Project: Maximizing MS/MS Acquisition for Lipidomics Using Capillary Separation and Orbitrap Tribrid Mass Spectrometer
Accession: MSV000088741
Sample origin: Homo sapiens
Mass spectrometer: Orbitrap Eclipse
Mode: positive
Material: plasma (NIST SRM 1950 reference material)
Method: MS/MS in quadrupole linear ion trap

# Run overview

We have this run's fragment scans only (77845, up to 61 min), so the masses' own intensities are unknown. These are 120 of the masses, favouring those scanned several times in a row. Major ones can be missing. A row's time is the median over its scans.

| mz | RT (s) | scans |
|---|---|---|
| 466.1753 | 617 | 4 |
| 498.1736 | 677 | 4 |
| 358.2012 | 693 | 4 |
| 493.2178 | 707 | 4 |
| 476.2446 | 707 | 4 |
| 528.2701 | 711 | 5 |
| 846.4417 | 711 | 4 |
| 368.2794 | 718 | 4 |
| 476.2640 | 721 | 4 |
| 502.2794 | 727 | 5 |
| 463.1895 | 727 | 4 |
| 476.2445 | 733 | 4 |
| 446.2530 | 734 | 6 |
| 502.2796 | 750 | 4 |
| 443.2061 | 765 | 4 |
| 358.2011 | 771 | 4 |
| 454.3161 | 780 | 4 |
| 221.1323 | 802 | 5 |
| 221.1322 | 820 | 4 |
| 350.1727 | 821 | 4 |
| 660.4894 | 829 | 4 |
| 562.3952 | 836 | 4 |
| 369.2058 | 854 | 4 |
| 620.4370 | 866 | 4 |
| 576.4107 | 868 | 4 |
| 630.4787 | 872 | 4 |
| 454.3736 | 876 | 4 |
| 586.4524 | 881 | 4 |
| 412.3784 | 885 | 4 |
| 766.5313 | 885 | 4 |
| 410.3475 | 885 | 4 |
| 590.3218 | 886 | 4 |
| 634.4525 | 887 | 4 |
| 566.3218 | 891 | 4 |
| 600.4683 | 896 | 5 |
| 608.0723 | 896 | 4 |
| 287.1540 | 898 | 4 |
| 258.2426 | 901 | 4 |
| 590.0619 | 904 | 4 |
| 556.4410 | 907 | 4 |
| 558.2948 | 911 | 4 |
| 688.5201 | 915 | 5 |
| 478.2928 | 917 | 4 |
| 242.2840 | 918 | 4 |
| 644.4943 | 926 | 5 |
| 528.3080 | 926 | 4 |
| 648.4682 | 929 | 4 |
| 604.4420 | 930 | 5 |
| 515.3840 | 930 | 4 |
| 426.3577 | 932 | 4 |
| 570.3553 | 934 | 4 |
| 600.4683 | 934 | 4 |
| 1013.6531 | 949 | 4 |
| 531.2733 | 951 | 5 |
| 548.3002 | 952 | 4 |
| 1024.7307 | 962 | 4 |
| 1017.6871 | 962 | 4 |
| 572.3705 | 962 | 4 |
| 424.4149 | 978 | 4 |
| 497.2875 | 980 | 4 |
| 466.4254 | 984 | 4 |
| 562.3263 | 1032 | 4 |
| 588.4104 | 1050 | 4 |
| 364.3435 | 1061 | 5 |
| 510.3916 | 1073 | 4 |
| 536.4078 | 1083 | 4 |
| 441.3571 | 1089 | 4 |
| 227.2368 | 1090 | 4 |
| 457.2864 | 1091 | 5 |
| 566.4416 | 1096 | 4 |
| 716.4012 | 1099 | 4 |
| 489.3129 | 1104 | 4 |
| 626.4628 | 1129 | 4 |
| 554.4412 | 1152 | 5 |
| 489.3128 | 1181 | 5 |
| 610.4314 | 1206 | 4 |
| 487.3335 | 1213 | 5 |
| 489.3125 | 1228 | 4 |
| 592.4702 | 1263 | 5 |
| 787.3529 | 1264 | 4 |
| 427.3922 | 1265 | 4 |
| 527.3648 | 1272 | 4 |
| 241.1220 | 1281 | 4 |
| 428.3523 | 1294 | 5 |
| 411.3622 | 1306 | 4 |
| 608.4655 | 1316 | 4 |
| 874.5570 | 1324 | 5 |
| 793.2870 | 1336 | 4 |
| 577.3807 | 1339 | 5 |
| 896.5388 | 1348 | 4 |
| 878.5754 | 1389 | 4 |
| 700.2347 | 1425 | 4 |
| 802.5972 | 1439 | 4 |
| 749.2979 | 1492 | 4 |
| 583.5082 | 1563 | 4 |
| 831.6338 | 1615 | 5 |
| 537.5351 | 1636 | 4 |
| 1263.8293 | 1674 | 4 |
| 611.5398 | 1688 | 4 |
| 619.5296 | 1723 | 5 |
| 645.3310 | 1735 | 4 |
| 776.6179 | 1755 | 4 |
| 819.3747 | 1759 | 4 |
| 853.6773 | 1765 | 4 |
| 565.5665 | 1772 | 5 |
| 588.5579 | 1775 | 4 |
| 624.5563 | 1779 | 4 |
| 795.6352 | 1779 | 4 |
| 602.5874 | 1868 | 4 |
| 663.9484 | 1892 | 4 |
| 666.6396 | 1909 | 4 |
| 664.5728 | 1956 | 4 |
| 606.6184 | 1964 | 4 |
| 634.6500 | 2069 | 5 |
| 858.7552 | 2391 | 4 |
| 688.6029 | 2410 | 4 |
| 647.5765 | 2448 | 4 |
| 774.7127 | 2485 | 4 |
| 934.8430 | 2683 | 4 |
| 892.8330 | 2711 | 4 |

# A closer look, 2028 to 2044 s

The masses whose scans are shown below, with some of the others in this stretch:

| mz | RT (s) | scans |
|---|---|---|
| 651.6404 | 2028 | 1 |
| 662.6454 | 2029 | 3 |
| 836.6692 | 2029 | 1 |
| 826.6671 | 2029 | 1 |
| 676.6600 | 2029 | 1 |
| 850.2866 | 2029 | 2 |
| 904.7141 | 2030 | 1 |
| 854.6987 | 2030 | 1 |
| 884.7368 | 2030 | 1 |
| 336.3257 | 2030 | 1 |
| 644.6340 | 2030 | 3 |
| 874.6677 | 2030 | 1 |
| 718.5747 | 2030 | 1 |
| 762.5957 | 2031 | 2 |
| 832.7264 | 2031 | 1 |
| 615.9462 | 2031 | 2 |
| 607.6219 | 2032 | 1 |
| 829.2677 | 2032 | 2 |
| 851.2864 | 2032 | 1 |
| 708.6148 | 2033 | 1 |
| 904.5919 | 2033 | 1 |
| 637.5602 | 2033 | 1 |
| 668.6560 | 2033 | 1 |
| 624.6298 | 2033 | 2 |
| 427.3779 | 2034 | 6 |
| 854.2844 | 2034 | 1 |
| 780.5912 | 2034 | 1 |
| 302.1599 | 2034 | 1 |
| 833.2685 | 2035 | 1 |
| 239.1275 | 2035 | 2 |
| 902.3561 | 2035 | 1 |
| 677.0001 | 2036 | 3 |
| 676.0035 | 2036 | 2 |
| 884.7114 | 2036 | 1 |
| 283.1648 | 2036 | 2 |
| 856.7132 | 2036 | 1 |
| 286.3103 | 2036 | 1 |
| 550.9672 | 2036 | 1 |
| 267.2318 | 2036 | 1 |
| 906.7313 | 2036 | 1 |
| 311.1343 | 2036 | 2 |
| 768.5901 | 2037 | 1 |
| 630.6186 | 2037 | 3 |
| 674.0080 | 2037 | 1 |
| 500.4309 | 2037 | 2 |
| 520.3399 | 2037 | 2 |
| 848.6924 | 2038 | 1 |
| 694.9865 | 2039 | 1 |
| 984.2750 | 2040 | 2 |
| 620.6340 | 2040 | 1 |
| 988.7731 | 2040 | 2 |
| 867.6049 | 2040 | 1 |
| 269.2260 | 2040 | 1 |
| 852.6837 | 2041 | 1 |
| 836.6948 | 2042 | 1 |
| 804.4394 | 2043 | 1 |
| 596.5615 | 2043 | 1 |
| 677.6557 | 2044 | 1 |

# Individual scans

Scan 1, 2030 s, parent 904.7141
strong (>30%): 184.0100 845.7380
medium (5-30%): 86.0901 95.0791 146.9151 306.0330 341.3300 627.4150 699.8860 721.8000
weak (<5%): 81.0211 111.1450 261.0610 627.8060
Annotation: Composition C52H100NNaO7P+; not identified further. Another ion of the same compound would help confirm this.

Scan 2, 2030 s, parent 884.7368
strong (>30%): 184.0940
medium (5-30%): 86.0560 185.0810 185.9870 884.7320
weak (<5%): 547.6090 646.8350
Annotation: Ion formula probably C52H101NO7P+. What was isolated is the M+2 isotope of that ion.

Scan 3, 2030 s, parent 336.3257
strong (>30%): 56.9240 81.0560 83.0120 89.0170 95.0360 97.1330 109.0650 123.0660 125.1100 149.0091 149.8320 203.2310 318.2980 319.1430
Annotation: Not annotated.

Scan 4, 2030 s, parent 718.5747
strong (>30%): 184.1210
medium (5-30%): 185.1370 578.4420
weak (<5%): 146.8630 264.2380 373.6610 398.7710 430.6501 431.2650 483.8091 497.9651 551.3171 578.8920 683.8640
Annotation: Ion formula probably C40H81NO7P+. This scan alone may not settle the call. Much of the strong signal is not assigned to this ion.

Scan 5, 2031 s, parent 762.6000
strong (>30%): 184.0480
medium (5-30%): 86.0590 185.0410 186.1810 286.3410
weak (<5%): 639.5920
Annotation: Composition C42H85NO8P+; not identified further. Confidence 0.97. Class: Glycerophospholipids. This scan alone may not settle the call.
Fragment ions:
- 86.0590 C4H8NO+

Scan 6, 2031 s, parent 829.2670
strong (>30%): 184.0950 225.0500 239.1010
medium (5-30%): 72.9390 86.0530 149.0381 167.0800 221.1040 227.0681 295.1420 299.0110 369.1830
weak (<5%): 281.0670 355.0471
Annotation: Reads as siloxane background ion. This scan alone may not settle the call. Confidence 0.93.

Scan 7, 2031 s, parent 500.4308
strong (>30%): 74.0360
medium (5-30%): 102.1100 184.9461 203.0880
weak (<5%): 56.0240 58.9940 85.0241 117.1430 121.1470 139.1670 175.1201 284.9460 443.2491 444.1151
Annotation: Ranked ion formulas (unconfirmed): C29H58NO5+ 0.09.

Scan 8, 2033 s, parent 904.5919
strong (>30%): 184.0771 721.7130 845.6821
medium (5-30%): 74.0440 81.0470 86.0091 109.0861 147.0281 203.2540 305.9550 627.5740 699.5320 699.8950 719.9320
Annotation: Ion formula probably C47H87NO13P+.

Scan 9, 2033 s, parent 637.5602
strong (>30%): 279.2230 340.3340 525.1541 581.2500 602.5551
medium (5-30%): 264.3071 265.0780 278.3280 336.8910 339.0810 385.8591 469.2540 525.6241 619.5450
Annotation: Ion formula probably C39H74NO5+. What was isolated is the M+1 isotope of that ion.

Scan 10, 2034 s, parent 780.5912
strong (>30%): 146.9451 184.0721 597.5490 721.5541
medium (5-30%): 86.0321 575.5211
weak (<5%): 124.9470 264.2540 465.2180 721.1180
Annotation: Ion formula probably C45H83NO7P+. Confidence 0.76. Class: Glycerophospholipids.
Fragment ions:
- 184.0721 C5H15NO4P+

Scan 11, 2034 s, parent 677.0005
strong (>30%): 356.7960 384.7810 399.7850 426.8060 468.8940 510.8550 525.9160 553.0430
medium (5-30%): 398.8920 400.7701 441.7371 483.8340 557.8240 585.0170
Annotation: Reads as inorganic or metal-containing ion. Confidence 0.65.

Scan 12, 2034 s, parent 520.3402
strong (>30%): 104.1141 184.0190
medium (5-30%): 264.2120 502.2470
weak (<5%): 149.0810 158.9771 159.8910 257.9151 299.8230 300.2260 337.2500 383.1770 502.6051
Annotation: Composition C26H51NO7P+; not identified further. This scan alone may not settle the call. Much of the strong signal is not assigned to this ion.

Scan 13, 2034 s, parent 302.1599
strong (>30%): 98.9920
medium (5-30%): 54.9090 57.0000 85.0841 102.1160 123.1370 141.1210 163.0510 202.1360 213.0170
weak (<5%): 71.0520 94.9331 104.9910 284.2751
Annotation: Composition C14H24NO6+; not identified further. This scan alone may not settle the call. Much of the strong signal is not assigned to this ion.

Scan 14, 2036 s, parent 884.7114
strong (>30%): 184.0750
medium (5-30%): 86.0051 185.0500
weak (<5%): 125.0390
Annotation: Ion formula probably C51H99NO8P+. Confidence 0.71.
Fragment ions:
- 184.0750 C12H10NO+

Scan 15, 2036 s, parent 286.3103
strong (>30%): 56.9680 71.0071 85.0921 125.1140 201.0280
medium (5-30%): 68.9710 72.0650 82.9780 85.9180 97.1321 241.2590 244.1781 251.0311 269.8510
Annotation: Ion formula probably C18H40NO+. Much of the strong signal is not assigned to this ion.

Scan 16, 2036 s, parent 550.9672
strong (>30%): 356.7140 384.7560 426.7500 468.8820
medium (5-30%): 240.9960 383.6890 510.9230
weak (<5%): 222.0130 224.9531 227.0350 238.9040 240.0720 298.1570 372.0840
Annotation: Reads as inorganic or metal-containing ion. Confidence 0.65.

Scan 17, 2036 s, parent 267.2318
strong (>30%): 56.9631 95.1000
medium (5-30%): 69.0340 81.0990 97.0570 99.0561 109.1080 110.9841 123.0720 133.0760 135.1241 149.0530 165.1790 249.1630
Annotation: Ion formula probably C17H31O2+. Much of the strong signal is not assigned to this ion.

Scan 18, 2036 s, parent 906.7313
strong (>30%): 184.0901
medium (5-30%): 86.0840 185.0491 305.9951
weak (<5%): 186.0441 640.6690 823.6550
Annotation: Ion formula probably C54H101NO7P+. This scan alone may not settle the call.

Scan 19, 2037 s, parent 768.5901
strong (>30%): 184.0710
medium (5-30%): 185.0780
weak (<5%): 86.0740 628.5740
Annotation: Ion formula probably C44H83NO7P+.

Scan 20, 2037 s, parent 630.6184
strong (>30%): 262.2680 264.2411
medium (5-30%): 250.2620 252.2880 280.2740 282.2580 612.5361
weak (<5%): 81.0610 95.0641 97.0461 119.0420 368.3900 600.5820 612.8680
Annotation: Ion formula probably C42H80NO2+. This scan alone may not settle the call.

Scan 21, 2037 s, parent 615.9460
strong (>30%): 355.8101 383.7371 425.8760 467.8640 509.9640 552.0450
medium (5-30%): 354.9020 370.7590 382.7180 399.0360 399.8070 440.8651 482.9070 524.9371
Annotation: Reads as inorganic or metal-containing ion. Confidence 0.65.

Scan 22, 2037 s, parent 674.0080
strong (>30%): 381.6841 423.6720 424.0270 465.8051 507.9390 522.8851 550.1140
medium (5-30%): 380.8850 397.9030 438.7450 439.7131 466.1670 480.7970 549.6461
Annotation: Reads as inorganic or metal-containing ion. Confidence 0.65.

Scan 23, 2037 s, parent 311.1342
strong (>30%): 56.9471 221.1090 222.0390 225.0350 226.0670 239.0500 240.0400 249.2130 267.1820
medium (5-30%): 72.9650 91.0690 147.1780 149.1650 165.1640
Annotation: Reads as siloxane background ion. This scan alone may not settle the call. Confidence 0.93.

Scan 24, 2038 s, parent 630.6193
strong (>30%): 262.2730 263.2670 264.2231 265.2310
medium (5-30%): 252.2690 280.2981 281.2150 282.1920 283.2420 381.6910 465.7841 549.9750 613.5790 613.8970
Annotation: Ion formula probably C42H80NO2+. This scan alone may not settle the call. Much of the strong signal is not assigned to this ion.

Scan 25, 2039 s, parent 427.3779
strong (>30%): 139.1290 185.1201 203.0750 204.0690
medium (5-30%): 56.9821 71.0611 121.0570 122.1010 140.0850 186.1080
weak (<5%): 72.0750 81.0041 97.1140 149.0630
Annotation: Composition C26H51O4+; not identified further. This scan alone may not settle the call. Much of the strong signal is not assigned to this ion.

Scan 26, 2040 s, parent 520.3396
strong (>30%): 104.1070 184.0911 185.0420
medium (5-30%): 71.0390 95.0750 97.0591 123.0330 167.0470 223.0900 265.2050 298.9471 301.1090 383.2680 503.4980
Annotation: Composition C26H51NO7P+; not identified further. This scan alone may not settle the call. Much of the strong signal is not assigned to this ion.

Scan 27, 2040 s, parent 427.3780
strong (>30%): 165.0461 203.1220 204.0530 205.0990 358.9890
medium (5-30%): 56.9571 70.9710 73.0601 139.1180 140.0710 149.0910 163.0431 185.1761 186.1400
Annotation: Composition C26H51O4+; not identified further. This scan alone may not settle the call. Much of the strong signal is not assigned to this ion.

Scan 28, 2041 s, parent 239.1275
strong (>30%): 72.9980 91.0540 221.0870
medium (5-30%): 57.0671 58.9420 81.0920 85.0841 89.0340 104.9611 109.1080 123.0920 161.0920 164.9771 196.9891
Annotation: No annotation.

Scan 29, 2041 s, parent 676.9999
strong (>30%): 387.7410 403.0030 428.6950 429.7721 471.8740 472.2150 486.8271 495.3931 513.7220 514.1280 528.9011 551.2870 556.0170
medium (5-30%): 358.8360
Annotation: Reads as inorganic or metal-containing ion. This scan alone may not settle the call. Confidence 0.78.

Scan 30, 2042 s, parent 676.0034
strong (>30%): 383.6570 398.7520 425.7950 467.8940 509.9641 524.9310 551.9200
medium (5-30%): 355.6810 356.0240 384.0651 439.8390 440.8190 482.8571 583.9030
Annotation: Reads as inorganic or metal-containing ion. Confidence 0.65.

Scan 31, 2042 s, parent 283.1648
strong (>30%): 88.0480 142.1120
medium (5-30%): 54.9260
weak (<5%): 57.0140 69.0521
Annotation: Ion formula probably C14H23N2O4+. This scan alone may not settle the call. Much of the strong signal is not assigned to this ion.

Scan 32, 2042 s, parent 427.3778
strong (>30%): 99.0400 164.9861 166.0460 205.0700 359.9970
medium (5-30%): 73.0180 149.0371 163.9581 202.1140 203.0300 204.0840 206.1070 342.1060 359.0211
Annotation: Ion formula probably C26H51O4+. Much of the strong signal is not assigned to this ion.

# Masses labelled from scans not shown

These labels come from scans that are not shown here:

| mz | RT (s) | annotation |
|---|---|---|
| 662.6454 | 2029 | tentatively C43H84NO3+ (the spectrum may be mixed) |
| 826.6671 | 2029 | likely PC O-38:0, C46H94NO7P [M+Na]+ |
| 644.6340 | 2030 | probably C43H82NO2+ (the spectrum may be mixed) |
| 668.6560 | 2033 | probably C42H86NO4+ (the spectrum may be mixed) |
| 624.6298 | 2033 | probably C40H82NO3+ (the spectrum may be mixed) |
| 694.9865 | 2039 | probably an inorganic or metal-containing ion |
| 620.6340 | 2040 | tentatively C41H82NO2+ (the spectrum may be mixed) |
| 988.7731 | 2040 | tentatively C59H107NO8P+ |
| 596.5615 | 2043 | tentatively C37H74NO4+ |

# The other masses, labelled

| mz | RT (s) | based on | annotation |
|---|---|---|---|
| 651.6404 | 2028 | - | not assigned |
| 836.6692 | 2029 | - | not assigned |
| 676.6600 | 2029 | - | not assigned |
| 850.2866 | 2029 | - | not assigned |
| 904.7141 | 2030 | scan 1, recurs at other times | probably C52H100NNaO7P+ (perhaps background, or a peak's tail) |
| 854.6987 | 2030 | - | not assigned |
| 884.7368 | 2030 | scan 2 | perhaps an isotope peak of C52H101NO7P+ |
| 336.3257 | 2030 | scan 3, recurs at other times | not assigned (perhaps background, or a peak's tail) |
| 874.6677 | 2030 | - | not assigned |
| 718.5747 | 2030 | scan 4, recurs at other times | tentatively C40H81NO7P+ (the spectrum may be mixed) (perhaps background, or a peak's tail) |
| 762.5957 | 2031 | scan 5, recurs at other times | probably C42H85NO8P+ (perhaps background, or a peak's tail) |
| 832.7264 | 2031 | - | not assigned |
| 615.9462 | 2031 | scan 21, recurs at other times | probably an inorganic or metal-containing ion (perhaps background, or a peak's tail) |
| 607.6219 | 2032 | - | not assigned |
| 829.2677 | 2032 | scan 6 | probably a siloxane background ion |
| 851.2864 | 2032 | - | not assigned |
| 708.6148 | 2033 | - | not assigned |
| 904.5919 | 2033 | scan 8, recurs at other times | tentatively C47H87NO13P+ (perhaps background, or a peak's tail) |
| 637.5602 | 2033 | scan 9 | perhaps an isotope peak of C39H74NO5+ |
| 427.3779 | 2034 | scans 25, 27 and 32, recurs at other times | probably C26H51O4+ (the spectrum may be mixed) (perhaps background, or a peak's tail) |
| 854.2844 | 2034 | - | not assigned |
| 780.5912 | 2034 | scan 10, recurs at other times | tentatively C45H83NO7P+ (perhaps background, or a peak's tail) |
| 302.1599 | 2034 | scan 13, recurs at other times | probably C14H24NO6+ (the spectrum may be mixed) (perhaps background, or a peak's tail) |
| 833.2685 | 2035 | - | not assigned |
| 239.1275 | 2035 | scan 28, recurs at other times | not assigned (perhaps background, or a peak's tail) |
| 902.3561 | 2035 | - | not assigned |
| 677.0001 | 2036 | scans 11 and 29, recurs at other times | probably an inorganic or metal-containing ion (perhaps background, or a peak's tail) |
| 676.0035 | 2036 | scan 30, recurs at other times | probably an inorganic or metal-containing ion (perhaps background, or a peak's tail) |
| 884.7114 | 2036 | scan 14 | tentatively C51H99NO8P+ |
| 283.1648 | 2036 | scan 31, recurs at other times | tentatively C14H23N2O4+ (the spectrum may be mixed) (perhaps background, or a peak's tail) |
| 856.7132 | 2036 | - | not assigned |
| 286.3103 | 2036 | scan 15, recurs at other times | tentatively C18H40NO+ (the spectrum may be mixed) (perhaps background, or a peak's tail) |
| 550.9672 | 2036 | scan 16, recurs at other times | probably an inorganic or metal-containing ion (perhaps background, or a peak's tail) |
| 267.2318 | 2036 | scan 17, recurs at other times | tentatively C17H31O2+ (the spectrum may be mixed) (perhaps background, or a peak's tail) |
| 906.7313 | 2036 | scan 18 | tentatively C54H101NO7P+ |
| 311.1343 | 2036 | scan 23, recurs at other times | probably a siloxane background ion (perhaps background, or a peak's tail) |
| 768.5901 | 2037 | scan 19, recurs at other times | tentatively C44H83NO7P+ (perhaps background, or a peak's tail) |
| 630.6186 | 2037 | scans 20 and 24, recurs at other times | tentatively C42H80NO2+ (perhaps background, or a peak's tail) |
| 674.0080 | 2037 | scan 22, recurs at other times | probably an inorganic or metal-containing ion (perhaps background, or a peak's tail) |
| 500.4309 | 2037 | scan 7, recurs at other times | not assigned (perhaps background, or a peak's tail) |
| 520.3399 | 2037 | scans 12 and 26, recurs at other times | probably C26H51NO7P+ (the spectrum may be mixed) (perhaps background, or a peak's tail) |
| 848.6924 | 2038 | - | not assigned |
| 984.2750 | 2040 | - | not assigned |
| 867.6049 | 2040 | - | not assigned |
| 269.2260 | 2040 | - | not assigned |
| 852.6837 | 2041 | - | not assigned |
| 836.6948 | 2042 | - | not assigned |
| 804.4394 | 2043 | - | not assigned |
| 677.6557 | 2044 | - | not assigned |